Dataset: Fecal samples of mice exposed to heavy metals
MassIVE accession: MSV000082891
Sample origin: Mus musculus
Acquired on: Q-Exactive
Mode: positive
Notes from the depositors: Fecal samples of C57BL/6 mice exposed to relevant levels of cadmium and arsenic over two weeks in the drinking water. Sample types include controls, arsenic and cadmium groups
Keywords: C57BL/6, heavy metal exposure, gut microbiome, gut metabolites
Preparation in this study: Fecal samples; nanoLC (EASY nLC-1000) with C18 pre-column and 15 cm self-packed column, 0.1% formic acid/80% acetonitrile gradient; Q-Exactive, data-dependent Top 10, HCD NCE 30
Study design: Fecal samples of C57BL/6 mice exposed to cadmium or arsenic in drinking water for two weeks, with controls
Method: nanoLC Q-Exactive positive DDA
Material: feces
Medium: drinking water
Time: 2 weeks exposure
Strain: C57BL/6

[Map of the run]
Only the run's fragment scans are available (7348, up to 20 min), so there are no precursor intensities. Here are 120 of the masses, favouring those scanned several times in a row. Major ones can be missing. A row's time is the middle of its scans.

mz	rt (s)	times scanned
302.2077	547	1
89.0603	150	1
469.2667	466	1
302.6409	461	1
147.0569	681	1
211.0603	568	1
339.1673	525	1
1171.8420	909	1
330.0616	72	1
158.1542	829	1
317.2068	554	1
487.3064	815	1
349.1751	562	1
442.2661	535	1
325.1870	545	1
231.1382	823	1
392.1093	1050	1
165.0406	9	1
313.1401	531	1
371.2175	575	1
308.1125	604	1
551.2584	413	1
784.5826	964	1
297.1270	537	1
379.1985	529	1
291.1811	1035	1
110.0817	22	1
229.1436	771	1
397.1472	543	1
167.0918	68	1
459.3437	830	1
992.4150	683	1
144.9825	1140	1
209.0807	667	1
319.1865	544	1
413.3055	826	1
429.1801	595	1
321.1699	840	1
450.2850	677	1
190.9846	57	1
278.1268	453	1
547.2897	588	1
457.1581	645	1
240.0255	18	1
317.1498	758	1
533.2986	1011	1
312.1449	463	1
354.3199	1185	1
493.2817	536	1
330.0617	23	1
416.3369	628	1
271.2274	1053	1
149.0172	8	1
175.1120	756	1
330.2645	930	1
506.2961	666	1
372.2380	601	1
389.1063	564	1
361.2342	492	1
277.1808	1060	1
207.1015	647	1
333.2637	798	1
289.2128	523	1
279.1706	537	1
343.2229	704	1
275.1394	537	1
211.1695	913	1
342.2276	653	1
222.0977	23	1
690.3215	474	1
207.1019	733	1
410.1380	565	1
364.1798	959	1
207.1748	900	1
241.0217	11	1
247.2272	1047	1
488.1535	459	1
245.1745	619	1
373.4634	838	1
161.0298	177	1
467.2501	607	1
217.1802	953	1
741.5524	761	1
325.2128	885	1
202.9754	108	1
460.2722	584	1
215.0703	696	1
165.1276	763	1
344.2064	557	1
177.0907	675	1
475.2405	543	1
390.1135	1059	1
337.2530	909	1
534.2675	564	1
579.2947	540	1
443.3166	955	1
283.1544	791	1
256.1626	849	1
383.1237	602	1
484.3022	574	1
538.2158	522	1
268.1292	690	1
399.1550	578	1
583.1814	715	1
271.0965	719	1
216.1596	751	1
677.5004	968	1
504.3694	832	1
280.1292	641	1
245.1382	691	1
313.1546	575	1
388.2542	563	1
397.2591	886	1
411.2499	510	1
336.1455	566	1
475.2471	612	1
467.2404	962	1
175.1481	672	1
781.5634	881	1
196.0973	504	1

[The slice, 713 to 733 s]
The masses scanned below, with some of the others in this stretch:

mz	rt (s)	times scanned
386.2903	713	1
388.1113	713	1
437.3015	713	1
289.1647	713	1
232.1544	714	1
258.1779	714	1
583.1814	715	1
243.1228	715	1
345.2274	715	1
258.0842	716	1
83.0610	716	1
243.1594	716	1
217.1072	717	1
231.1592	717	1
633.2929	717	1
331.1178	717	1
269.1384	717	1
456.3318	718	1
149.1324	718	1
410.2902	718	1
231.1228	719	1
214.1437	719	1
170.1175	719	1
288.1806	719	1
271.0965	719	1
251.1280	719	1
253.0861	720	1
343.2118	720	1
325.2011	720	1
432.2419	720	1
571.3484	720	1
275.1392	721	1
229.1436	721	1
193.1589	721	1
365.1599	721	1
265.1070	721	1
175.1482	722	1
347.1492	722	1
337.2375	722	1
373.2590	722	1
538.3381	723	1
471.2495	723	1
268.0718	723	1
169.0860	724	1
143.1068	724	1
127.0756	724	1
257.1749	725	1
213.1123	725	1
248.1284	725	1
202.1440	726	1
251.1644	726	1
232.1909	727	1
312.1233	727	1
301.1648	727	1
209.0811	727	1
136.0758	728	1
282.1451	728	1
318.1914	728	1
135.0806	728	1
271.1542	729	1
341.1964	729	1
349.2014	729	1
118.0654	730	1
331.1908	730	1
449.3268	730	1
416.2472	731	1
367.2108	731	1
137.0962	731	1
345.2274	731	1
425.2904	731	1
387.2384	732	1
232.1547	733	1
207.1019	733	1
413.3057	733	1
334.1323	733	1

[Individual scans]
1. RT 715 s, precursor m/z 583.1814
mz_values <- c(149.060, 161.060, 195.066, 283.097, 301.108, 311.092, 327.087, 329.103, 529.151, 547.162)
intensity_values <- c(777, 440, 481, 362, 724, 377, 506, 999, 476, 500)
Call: Ion C30H31O12+, likely [M+H]+ of C30H30O12; structure open.
Fragment ions: 149.060: C9H9O2+; 161.060: C10H9O2+; 195.066: C10H11O4+; 283.097: C17H15O4+; 301.108: C17H17O5+; 311.092: C18H15O5+; 327.087: C18H15O6+; 329.103: C18H17O6+; 529.151: C30H25O9+ loss of 3 H2O; 547.162: C30H27O10+ loss of 2 H2O

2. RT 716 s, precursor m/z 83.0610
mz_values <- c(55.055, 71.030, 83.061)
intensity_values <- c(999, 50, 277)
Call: Ion C4H7N2+, likely [M+H]+ of C4H6N2; structure open.

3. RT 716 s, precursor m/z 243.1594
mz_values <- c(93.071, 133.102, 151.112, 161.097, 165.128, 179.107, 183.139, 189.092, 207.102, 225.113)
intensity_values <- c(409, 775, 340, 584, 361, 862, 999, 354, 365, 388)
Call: Best ion formula, uncertain: C13H23O4+.
Fragment ions: 93.071: C7H9+; 133.102: C10H13+; 151.112: C10H15O+ loss of C3H8O3; 161.097: C11H13O+; 165.128: C11H17O+ loss of C2H6O3; 179.107: C11H15O2+; 183.139: C11H19O2+ loss of C2H4O2

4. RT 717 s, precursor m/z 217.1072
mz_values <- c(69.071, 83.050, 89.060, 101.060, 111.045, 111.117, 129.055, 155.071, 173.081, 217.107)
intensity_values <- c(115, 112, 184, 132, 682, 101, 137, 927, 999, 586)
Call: [M+H]+ of C10H16O5; best candidate, uncertain: Lactone G (AA-DEG), O=C1CCCCC(=O)OCCOCCO1.
Structure candidates for C10H16O5 [M+H]+, most likely first: Lactone G (AA-DEG), O=C1CCCCC(=O)OCCOCCO1 (60%); none of these (40%)
Fragment ions: 69.071: C5H9+; 83.050: C5H7O+; 89.060: C4H9O2+; 101.060: C5H9O2+; 111.045: C6H7O2+; 111.117: C8H15+; 129.055: C6H9O3+ loss of C4H8O2; 155.071: C8H11O3+ loss of C2H6O2; 173.081: C8H13O4+ loss of C2H4O; 217.107: C10H17O5+ (precursor)

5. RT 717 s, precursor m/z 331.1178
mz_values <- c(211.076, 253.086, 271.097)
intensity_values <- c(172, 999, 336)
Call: Ion C18H19O6+, likely [M+H]+ of C18H18O6; structure open.
Fragment ions: 211.076: C14H11O2+; 253.086: C16H13O3+ loss of C2H6O3; 271.097: C16H15O4+ loss of C2H4O2

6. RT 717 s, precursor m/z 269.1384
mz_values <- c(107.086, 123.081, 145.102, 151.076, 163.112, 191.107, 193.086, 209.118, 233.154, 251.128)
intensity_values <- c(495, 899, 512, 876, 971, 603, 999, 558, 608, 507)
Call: The ion is C14H21O5+.
Fragment ions: 107.086: C8H11+; 123.081: C8H11O+; 145.102: C11H13+; 151.076: C9H11O2+; 163.112: C11H15O+; 191.107: C12H15O2+ loss of C2H6O3; 193.086: C11H13O3+ loss of C3H8O2; 209.118: C12H17O3+ loss of C2H4O2; 251.128: C14H19O4+ loss of H2O

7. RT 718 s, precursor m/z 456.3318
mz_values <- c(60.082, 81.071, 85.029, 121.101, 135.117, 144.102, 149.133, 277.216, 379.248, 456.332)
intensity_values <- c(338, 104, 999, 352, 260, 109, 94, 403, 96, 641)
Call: Lipid: CAR 18:2;O2 (C25H45NO6, [M+H]+). Only the carbons, unsaturation and extra oxygens of the chain are known.
Fragment ions: 60.082: C3H10N+; 81.071: C6H9+; 85.029: C4H5O2+; 121.101: C9H13+; 135.117: C10H15+; 144.102: C7H14NO2+; 149.133: C11H17+; 277.216: C18H29O2+; 379.248: C22H35O5+; 456.332: C25H46NO6+ (precursor)

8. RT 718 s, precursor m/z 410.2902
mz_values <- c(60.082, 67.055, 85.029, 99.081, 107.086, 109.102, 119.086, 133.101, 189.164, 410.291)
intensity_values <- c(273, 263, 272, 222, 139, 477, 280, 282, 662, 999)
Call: [M+H]+ of CAR 16:3;O, C23H39NO5 (rule-based lipid annotation). The places of the oxygens and of any double bond are not determined.
Fragment ions: 60.082: C3H10N+; 67.055: C5H7+; 85.029: C4H5O2+; 99.081: C6H11O+; 107.086: C8H11+; 109.102: C8H13+; 119.086: C9H11+; 133.101: C10H13+; 189.164: C14H21+; 410.291: C23H40NO5+ (precursor)

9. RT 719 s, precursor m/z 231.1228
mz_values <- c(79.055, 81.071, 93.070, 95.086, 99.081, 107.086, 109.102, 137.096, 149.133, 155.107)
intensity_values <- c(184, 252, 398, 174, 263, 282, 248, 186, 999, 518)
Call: Best ion formula, uncertain: C11H19O5+.
Fragment ions: 79.055: C6H7+; 81.071: C6H9+; 93.070: C7H9+; 95.086: C7H11+; 99.081: C6H11O+; 107.086: C8H11+; 109.102: C8H13+; 137.096: C9H13O+ loss of C2H6O4; 155.107: C9H15O2+ loss of C2H4O3

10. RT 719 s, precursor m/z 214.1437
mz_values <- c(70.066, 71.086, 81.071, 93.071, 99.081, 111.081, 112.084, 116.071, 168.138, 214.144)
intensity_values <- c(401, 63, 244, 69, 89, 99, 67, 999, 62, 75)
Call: Ion C11H20NO3+, likely [M+H]+ of C11H19NO3; structure open.
Structure candidates for C11H19NO3 [M+H]+, most likely first: 1-(4-methylpentanoyl)pyrrolidine-2-carboxylic acid, CC(C)CCC(=O)N1CCCC1C(=O)O (in silico) (11%); 1-hexanoylpyrrolidine-2-carboxylic acid, CCCCCC(=O)N1CCCC1C(=O)O (8%); none of these (81%)
Fragment ions: 70.066: C4H8N+; 71.086: C5H11+; 81.071: C6H9+; 93.071: C7H9+; 99.081: C6H11O+; 111.081: C7H11O+; 116.071: C5H10NO2+ loss of C6H10O; 168.138: C10H18NO+ loss of CH2O2; 214.144: C11H20NO3+ (precursor)

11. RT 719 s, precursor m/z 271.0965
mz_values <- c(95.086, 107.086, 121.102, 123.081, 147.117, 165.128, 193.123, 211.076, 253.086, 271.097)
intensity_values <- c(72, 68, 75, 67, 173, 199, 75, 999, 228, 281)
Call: Best ion formula, uncertain: C16H15O4+.
Fragment ions: 107.086: C8H11+; 123.081: C8H11O+; 211.076: C14H11O2+ loss of C2H4O2; 253.086: C16H13O3+ loss of H2O; 271.097: C16H15O4+ (precursor)

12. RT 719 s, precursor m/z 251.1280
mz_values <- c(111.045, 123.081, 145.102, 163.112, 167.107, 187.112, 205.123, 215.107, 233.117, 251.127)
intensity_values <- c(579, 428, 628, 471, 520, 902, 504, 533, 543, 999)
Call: The ion is C14H19O4+.
Fragment ions: 111.045: C6H7O2+; 123.081: C8H11O+; 145.102: C11H13+; 163.112: C11H15O+ loss of C3H4O3; 167.107: C10H15O2+ loss of C4H4O2; 187.112: C13H15O+ loss of CH2O2 + H2O; 205.123: C13H17O2+ loss of CH2O2; 215.107: C14H15O2+ loss of 2 H2O; 233.117: C14H17O3+ loss of H2O; 251.127: C14H19O4+ (precursor)

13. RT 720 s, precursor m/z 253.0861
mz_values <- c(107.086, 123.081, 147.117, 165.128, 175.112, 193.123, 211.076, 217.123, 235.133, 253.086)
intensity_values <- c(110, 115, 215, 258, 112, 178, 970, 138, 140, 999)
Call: Best ion formula, uncertain: C16H13O3+. This ion alone may not settle the call.

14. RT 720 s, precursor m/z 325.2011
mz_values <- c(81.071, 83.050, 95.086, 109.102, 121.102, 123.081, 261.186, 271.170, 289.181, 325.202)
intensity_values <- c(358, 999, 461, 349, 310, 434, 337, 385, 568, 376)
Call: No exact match. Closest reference: FA 18:2;O3 ([M+H-H2O]+ 311.2217), shifted by +13.9793 (+O -H2). That gives C18H29O5+. The link is tentative.
Fragment ions: 81.071: C6H9+; 83.050: C5H7O+; 95.086: C7H11+; 109.102: C8H13+; 121.102: C9H13+; 123.081: C8H11O+; 271.170: C18H23O2+ loss of 3 H2O; 289.181: C18H25O3+ loss of 2 H2O; 325.202: C18H29O5+ (precursor)

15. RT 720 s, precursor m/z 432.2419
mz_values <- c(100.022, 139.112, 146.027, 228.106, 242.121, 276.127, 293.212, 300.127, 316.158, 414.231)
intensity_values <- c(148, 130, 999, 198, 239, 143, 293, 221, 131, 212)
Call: Ion C21H38NO6S+, likely [M+H]+ of C21H37NO6S; structure open. This scan alone may not settle the call.
Structure candidates for C21H37NO6S [M+H]+, most likely first: CCCCCC(O)C(C=CC(=O)CCCCCCCC(=O)O)SCC(N)C(=O)O (in silico) (10%); CCCCCC1OC1C(CC(=O)CCCCCCCC(=O)O)SCC(N)C(=O)O (in silico) (6%); none of these (84%)
Fragment ions: 100.022: C4H6NS+; 139.112: C9H15O+; 146.027: C5H8NO2S+; 228.106: C11H18NO2S+; 242.121: C12H20NO2S+; 276.127: C12H22NO4S+; 293.212: C18H29O3+; 300.127: C14H22NO4S+; 316.158: C15H26NO4S+; 414.231: C21H36NO5S+ loss of H2O

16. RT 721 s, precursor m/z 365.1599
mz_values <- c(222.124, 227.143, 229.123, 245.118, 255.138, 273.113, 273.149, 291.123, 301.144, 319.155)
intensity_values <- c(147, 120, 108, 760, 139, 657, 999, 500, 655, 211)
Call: Ion C19H25O7+, likely [M+H]+ of C19H24O7; structure open.
Fragment ions: 227.143: C16H19O+; 229.123: C15H17O2+; 245.118: C15H17O3+; 255.138: C17H19O2+; 273.113: C16H17O4+ loss of C3H8O3; 273.149: C17H21O3+ loss of C2H4O4; 291.123: C16H19O5+ loss of C3H6O2; 301.144: C18H21O4+ loss of CH2O2 + H2O; 319.155: C18H23O5+ loss of CH2O2

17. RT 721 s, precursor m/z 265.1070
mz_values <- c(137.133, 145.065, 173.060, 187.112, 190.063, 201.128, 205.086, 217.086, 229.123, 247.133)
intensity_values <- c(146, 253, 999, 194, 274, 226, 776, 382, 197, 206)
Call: The ion is C14H17O5+. This scan alone may not settle the call.
Fragment ions: 145.065: C10H9O+; 173.060: C11H9O2+ loss of C3H8O3; 187.112: C13H15O+ loss of CH2O4; 190.063: C11H10O3+•; 205.086: C12H13O3+ loss of C2H4O2; 217.086: C13H13O3+ loss of CH4O2

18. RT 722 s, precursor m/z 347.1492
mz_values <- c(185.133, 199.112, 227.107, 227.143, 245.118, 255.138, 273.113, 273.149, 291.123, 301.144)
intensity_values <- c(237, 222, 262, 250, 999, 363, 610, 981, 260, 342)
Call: Elutes with scan 16, and the two masses fit one molecule, C19H24O7, as [M+H]+ there and [M+H-H2O]+ here. The ion is then C19H23O6+.
Fragment ions: 185.133: C14H17+; 199.112: C14H15O+; 227.107: C15H15O2+; 227.143: C16H19O+; 245.118: C15H17O3+; 255.138: C17H19O2+ loss of C2H4O4; 273.113: C16H17O4+ loss of C3H6O2; 273.149: C17H21O3+ loss of C2H2O3; 291.123: C16H19O5+ loss of C3H4O; 301.144: C18H21O4+ loss of CH2O2

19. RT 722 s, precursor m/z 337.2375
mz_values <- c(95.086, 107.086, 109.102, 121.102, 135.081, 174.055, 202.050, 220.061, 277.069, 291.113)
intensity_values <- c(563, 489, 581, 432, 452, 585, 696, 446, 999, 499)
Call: Ion C20H33O4+, likely [M+H]+ of C20H32O4; structure open.
Fragment ions: 95.086: C7H11+; 107.086: C8H11+; 109.102: C8H13+; 121.102: C9H13+; 135.081: C9H11O+

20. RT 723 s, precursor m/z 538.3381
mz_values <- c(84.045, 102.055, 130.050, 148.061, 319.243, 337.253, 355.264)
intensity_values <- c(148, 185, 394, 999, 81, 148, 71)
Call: Ion C29H48NO8+, likely [M+H]+ of C29H47NO8; structure open.
Fragment ions: 84.045: C4H6NO+; 102.055: C4H8NO2+; 130.050: C5H8NO3+; 148.061: C5H10NO4+; 355.264: C24H35O2+

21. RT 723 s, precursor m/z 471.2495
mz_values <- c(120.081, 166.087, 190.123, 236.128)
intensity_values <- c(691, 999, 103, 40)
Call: The ion is C26H35N2O6+. Class: Carboxylic acids and derivatives.
Fragment ions: 120.081: C8H10N+; 166.087: C9H12NO2+; 190.123: C12H16NO+; 236.128: C13H18NO3+

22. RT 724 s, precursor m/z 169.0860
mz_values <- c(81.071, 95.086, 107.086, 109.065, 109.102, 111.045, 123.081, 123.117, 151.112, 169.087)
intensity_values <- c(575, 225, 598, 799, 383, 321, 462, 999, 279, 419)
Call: Ion C9H13O3+, likely [M+H]+ of C9H12O3; structure open.
Fragment ions: 81.071: C6H9+ loss of C3H4O3; 95.086: C7H11+ loss of C2H2O3; 107.086: C8H11+ loss of CH2O3; 109.065: C7H9O+ loss of C2H4O2; 111.045: C6H7O2+ loss of C3H6O; 123.081: C8H11O+ loss of CH2O2; 169.087: C9H13O3+ (precursor)

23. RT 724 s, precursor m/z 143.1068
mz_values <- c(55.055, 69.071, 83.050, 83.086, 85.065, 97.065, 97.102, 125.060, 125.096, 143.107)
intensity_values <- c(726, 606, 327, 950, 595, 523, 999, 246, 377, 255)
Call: Ion C8H15O2+, likely [M+H]+ of C8H14O2; structure open.
Fragment ions: 55.055: C4H7+ loss of C4H8O2; 69.071: C5H9+ loss of C3H6O2; 83.050: C5H7O+ loss of C3H8O; 83.086: C6H11+ loss of C2H4O2; 85.065: C5H9O+ loss of C3H6O; 97.065: C6H9O+ loss of C2H6O; 97.102: C7H13+ loss of CH2O2; 125.096: C8H13O+ loss of H2O; 143.107: C8H15O2+ (precursor)

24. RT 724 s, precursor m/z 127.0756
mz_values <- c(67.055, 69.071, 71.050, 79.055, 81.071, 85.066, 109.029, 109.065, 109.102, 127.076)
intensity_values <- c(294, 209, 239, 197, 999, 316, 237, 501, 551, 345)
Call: Ion C7H11O2+, likely [M+H]+ of C7H10O2; structure open.
Fragment ions: 67.055: C5H7+ loss of C2H4O2; 69.071: C5H9+ loss of C2H2O2; 71.050: C4H7O+ loss of C3H4O; 79.055: C6H7+ loss of CH4O2; 81.071: C6H9+ loss of CH2O2; 85.066: C5H9O+ loss of C2H2O; 109.065: C7H9O+ loss of H2O; 127.076: C7H11O2+ (precursor)

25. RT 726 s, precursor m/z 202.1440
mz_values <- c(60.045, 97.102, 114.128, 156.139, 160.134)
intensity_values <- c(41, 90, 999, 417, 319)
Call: [M+H]+ of C10H19NO3, probably N-Acetylaminooctanoic acid, CCCCCCC(NC(C)=O)C(=O)O.
Structure candidates for C10H19NO3 [M+H]+, most likely first: N-Acetylaminooctanoic acid, CCCCCCC(NC(C)=O)C(=O)O (72%); none of these (28%)
Fragment ions: 60.045: C2H6NO+; 97.102: C7H13+; 114.128: C7H16N+ loss of C3H4O3; 156.139: C9H18NO+ loss of CH2O2; 160.134: C8H18NO2+ loss of C2H2O

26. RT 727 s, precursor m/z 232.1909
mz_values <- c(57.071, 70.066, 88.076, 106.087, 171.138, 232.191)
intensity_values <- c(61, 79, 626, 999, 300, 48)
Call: [M+H]+ of C12H25NO3, probably N,N-bis(2-hydroxyethyl)octanamide, CCCCCCCC(=O)N(CCO)CCO. Class: Fatty Acyls.
Structure candidates for C12H25NO3 [M+H]+, most likely first: N,N-bis(2-hydroxyethyl)octanamide, CCCCCCCC(=O)N(CCO)CCO (78%); none of these (22%)
Fragment ions: 57.071: C4H9+ (*CCCC); 70.066: C4H8N+; 88.076: C4H10NO+; 106.087: C4H12NO2+ (*N(CCO)CCO); 171.138: C10H19O2+ loss of C2H7NO; 232.191: C12H26NO3+ (precursor)

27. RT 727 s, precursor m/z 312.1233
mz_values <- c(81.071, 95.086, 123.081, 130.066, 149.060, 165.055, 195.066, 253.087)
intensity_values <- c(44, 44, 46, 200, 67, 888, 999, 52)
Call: Ion C18H18NO4+, likely [M+H]+ of C18H17NO4; structure open.
Fragment ions: 81.071: C6H9+; 95.086: C7H11+; 123.081: C8H11O+; 130.066: C9H8N+; 149.060: C9H9O2+; 165.055: C9H9O3+; 195.066: C10H11O4+; 253.087: C16H13O3+ loss of C2H5NO

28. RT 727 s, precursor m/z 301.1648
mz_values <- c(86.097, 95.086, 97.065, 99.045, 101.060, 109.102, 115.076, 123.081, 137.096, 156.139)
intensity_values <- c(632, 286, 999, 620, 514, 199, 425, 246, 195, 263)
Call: Low-mass fragments fit 109.102 C8H13+, 101.060 C5H9O2+, 99.045 C5H7O2+, 97.065 C6H9O+, 95.086 C7H11+, 86.097 C5H12N+. Possible markers: 86.097 (leucine or isoleucine immonium).

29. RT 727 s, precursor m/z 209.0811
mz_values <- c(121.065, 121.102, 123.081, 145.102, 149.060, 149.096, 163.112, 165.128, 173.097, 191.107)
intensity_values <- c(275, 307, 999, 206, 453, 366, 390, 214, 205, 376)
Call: Tentatively Genipin, COC(=O)C1=COC(O)C2C(CO)=CCC12 or a related isomer (C11H14O5, [M+H-H2O]+).
Structure candidates for C11H14O5 [M+H-H2O]+, most likely first: Genipin, COC(=O)C1=COC(O)C2C(CO)=CCC12 (46%); none of these (54%)
Fragment ions: 121.065: C8H9O+ loss of C3H4O3; 121.102: C9H13+ loss of C2O4; 123.081: C8H11O+ loss of C3H2O3; 149.060: C9H9O2+ loss of C2H4O2

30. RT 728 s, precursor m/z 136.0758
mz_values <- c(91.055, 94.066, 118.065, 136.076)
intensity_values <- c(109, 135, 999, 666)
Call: The ion is C8H10NO+.
Fragment ions: 91.055: C7H7+ loss of CH3NO; 94.066: C6H8N+ loss of C2H2O; 118.065: C8H8N+ loss of H2O; 136.076: C8H10NO+ (precursor)

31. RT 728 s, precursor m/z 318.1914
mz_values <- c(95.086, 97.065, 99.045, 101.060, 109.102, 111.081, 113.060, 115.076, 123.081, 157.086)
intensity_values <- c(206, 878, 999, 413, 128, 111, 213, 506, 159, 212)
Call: Ion C15H28NO6+, likely [M+NH4]+ of C15H24O6; structure open.
Structure candidates for C15H24O6 [M+NH4]+, most likely first: CC=COC1C(C2COC(C)(C)O2)OC2OC(C)(C)OC21 (11%); none of these (89%)
Fragment ions: 95.086: C7H11+; 97.065: C6H9O+; 99.045: C5H7O2+; 101.060: C5H9O2+; 109.102: C8H13+; 111.081: C7H11O+; 113.060: C6H9O2+; 115.076: C6H11O2+; 123.081: C8H11O+; 157.086: C8H13O3+

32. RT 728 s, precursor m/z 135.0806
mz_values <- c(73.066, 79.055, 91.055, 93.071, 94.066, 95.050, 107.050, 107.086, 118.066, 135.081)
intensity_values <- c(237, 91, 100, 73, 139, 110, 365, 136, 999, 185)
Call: The ion is C9H11O+.

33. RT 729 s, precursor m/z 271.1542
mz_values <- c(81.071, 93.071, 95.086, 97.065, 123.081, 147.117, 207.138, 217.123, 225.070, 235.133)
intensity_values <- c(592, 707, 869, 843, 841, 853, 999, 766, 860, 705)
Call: Ion C14H23O5+, likely [M+H]+ of C14H22O5; structure open. This scan alone may not settle the call.
Fragment ions: 81.071: C6H9+; 93.071: C7H9+; 95.086: C7H11+; 97.065: C6H9O+; 123.081: C8H11O+; 147.117: C11H15+; 207.138: C13H19O2+ loss of CH2O2 + H2O; 217.123: C14H17O2+ loss of 3 H2O; 235.133: C14H19O3+ loss of 2 H2O

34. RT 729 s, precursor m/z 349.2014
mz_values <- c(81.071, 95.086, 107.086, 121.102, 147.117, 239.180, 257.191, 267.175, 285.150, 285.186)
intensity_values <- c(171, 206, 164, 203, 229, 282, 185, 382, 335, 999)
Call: The ion is C20H29O5+.
Fragment ions: 81.071: C6H9+; 95.086: C7H11+; 107.086: C8H11+; 121.102: C9H13+; 147.117: C11H15+; 239.180: C18H23+; 257.191: C18H25O+ loss of C2H4O4; 267.175: C19H23O+; 285.150: C18H21O3+; 285.186: C19H25O2+ loss of CH2O2 + H2O

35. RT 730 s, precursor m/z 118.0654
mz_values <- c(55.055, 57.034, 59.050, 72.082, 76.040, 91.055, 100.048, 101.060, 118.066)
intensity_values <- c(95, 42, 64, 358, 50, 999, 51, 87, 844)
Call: The ion is C8H8N+.
Fragment ions: 91.055: C7H7+ loss of HCN; 118.066: C8H8N+ (precursor)

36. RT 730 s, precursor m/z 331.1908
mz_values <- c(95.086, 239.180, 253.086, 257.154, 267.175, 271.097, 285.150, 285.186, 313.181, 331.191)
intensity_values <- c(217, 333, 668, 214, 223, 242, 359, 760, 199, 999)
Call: The ion is C20H27O4+.
Fragment ions: 95.086: C7H11+; 239.180: C18H23+ loss of C2H4O4; 257.154: C17H21O2+ loss of C3H6O2; 267.175: C19H23O+ loss of CH2O2 + H2O; 285.150: C18H21O3+ loss of C2H6O; 285.186: C19H25O2+ loss of CH2O2; 313.181: C20H25O3+ loss of H2O; 331.191: C20H27O4+ (precursor)

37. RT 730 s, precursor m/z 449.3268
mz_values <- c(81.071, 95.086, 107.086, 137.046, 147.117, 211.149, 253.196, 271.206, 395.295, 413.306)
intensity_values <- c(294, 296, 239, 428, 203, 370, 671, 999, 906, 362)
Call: The ion is C27H45O5+.
Structure candidates, most likely first: CC(CCC(O)C(C)C1C(O)CC2C3C(O)CC4CC(O)CCC4(C)C3CCC21C)C(=O)O as [M+H-H2O]+ (17%); CC(CCC(O)C(C)C1CCC2C3C(O)CC4CC(O)CCC4(C)C3CC(O)C12C)C(=O)O as [M+H-H2O]+ (9%); CC1CCC(C(C)C2CCC3C4C(O)CC5CC(O)CCC5(C)C4CC(O)C23C)OC1=O as [M+H]+ (3%); CC(CCC(O)C(C)C(=O)O)C1C(O)CC2C3C(O)CC4CC(O)CCC4(C)C3CCC21C as [M+H-H2O]+ (3%); none of these (68%)
Fragment ions: 81.071: C6H9+; 95.086: C7H11+; 107.086: C8H11+; 147.117: C11H15+; 211.149: C16H19+; 271.206: C19H27O+; 395.295: C27H39O2+ loss of 3 H2O; 413.306: C27H41O3+ loss of 2 H2O

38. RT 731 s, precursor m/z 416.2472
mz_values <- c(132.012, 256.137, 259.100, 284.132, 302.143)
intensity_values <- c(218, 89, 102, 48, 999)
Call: Best formula C21H37NO5S as [M+H]+; not identified further.
Fragment ions: 132.012: C4H6NO2S+; 256.137: C13H22NO2S+; 259.100: C12H19O4S+; 284.132: C14H22NO3S+; 302.143: C14H24NO4S+

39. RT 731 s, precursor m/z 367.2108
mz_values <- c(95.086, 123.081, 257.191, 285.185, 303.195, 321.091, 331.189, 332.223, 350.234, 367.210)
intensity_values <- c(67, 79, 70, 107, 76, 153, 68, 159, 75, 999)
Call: Ion C18H32NaO6+, likely [M+Na]+ of C18H32O6; structure open. This scan alone may not settle the call.
Fragment ions: 95.086: C7H11+; 123.081: C8H11O+; 303.195: C17H28NaO3+ loss of CH2O2 + H2O; 367.210: C18H32NaO6+ (precursor)

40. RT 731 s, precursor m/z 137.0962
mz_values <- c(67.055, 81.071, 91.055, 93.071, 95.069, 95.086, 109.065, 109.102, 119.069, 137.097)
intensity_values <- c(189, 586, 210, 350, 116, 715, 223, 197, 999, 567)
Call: Ion C9H13O+, likely [M+H]+ of C9H12O; structure open.
Structure candidates for C9H12O [M+H]+, most likely first: 1-Phenyl-1-propanol, CCC(O)c1ccccc1 (6%); 4-ethylbenzyl alcohol, CCc1ccc(CO)cc1 (4%); Cc1ccc(C(C)O)cc1 (3%); none of these (87%)
Fragment ions: 67.055: C5H7+ loss of C4H6O; 81.071: C6H9+ loss of C3H4O; 91.055: C7H7+ loss of C2H6O; 93.071: C7H9+ loss of C2H4O; 95.086: C7H11+ loss of C2H2O; 109.065: C7H9O+ loss of C2H4; 109.102: C8H13+ loss of CO; 137.097: C9H13O+ (precursor)

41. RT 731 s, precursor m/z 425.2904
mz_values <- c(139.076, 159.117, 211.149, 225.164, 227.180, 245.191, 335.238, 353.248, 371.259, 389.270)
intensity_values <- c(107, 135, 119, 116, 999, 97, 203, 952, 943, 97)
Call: Ion C24H41O6+, likely [M+H]+ of C24H40O6; structure open. Class: Steroids and steroid derivatives.
Structure candidates for C24H40O6 [M+H]+, most likely first: CC(CCC(=O)O)C1CCC2C3C(O)C(O)C4CC(O)CCC4(C)C3CC(O)C12C (17%); CC(CCC(=O)O)C1(O)CCC2C3C(O)CC4CC(O)CCC4(C)C3CC(O)C21C (12%); CC(CCC(=O)O)C1C(O)CC2C3C(O)CC4CC(O)CCC4(C)C3CC(O)C21C (8%); 1beta-Hydroxycholic acid, CC(CCC(=O)O)C1CCC2C3C(O)CC4CC(O)CC(O)C4(C)C3CC(O)C12C (8%); none of these (55%)
Fragment ions: 139.076: C8H11O2+; 159.117: C12H15+; 211.149: C16H19+; 225.164: C17H21+; 227.180: C17H23+; 245.191: C17H25O+; 335.238: C24H31O+; 353.248: C24H33O2+; 371.259: C24H35O3+ loss of 3 H2O; 389.270: C24H37O4+ loss of 2 H2O

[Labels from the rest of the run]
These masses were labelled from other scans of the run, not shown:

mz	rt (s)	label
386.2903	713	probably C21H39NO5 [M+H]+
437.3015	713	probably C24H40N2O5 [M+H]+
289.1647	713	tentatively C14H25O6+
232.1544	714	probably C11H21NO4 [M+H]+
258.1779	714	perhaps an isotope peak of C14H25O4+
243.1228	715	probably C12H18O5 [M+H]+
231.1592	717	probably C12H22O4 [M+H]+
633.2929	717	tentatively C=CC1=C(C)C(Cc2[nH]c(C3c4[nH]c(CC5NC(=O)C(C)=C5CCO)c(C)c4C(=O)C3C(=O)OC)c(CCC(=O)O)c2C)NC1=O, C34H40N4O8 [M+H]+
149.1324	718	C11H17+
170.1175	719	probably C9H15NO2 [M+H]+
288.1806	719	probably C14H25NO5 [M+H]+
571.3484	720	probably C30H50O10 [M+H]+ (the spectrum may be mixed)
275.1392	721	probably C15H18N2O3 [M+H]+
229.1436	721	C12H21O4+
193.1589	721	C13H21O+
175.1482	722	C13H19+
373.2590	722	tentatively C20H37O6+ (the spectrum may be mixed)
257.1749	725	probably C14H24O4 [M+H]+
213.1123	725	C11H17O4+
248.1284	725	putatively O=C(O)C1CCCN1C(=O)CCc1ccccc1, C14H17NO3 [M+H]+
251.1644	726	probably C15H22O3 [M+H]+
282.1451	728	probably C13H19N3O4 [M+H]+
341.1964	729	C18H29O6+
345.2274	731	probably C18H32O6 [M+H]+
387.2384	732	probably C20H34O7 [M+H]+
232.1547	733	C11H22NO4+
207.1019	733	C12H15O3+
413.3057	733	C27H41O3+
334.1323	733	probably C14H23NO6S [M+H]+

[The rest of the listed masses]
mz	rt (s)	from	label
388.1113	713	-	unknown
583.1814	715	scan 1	probably C30H30O12 [M+H]+
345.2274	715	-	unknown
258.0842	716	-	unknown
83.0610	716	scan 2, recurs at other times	probably C4H6N2 [M+H]+ (perhaps background, or a peak's tail)
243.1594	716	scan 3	tentatively C13H23O4+
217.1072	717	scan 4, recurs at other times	tentatively Lactone G (AA-DEG), C10H16O5 [M+H]+, usually a lab contaminant (perhaps background, or a peak's tail)
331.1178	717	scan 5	probably C18H18O6 [M+H]+
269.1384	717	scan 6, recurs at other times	C14H21O5+ (perhaps background, or a peak's tail)
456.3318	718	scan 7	CAR 18:2;O2, C25H45NO6 [M+H]+
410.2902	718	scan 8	CAR 16:3;O, C23H39NO5 [M+H]+
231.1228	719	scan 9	tentatively C11H19O5+
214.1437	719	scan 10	probably C11H19NO3 [M+H]+
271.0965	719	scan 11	tentatively C16H15O4+
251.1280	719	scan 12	C14H19O4+
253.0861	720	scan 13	tentatively C16H13O3+
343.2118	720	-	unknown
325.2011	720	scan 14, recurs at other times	C18H29O5+ (perhaps background, or a peak's tail)
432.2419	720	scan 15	probably C21H37NO6S [M+H]+
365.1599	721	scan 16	probably C19H24O7 [M+H]+
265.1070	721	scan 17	probably C14H17O5+
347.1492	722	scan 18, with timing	probably [M+H-H2O]+ of the molecule that gives 365.1599 (C19H24O7)
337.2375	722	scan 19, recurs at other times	probably C20H32O4 [M+H]+ (perhaps background, or a peak's tail)
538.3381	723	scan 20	probably C29H47NO8 [M+H]+
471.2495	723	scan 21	C26H35N2O6+
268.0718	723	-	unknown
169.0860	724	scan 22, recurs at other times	probably C9H12O3 [M+H]+ (perhaps background, or a peak's tail)
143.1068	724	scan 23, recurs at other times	probably C8H14O2 [M+H]+ (perhaps background, or a peak's tail)
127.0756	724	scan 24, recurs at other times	probably C7H10O2 [M+H]+ (perhaps background, or a peak's tail)
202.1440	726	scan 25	likely N-Acetylaminooctanoic acid, C10H19NO3 [M+H]+
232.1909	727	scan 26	likely N,N-bis(2-hydroxyethyl)octanamide, C12H25NO3 [M+H]+, usually a lab contaminant
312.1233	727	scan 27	probably C18H17NO4 [M+H]+
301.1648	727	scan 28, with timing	probably [M+H]+ of the molecule that gives 318.1914 (C15H24O6)
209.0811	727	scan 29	tentatively Genipin or an isomer, C11H14O5 [M+H-H2O]+
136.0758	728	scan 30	C8H10NO+
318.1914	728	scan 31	probably C15H24O6 [M+NH4]+
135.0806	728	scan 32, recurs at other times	probably C9H11O+ (perhaps background, or a peak's tail)
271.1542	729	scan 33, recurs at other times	probably C14H22O5 [M+H]+ (perhaps background, or a peak's tail)
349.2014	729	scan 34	C20H29O5+
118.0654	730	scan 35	C8H8N+
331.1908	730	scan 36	C20H27O4+
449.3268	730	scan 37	C27H45O5+
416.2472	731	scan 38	probably C21H37NO5S [M+H]+
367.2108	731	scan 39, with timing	probably [M+Na]+ of the molecule that gives 345.2274 (C18H32O6)
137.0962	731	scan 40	probably C9H12O [M+H]+
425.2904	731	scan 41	probably C24H40O6 [M+H]+

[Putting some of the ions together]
- At 721 s, 2 masses probably come from one molecule, C19H24O7: 365.1599 [M+H]+ and 347.1492 [M+H-H2O]+.
- At 728 s, 2 masses probably come from one molecule, C15H24O6: 318.1914 [M+NH4]+ and 301.1648 [M+H]+.
- At 731 s, 2 masses probably come from one molecule, C18H32O6: 345.2274 [M+H]+ and 367.2108 [M+Na]+.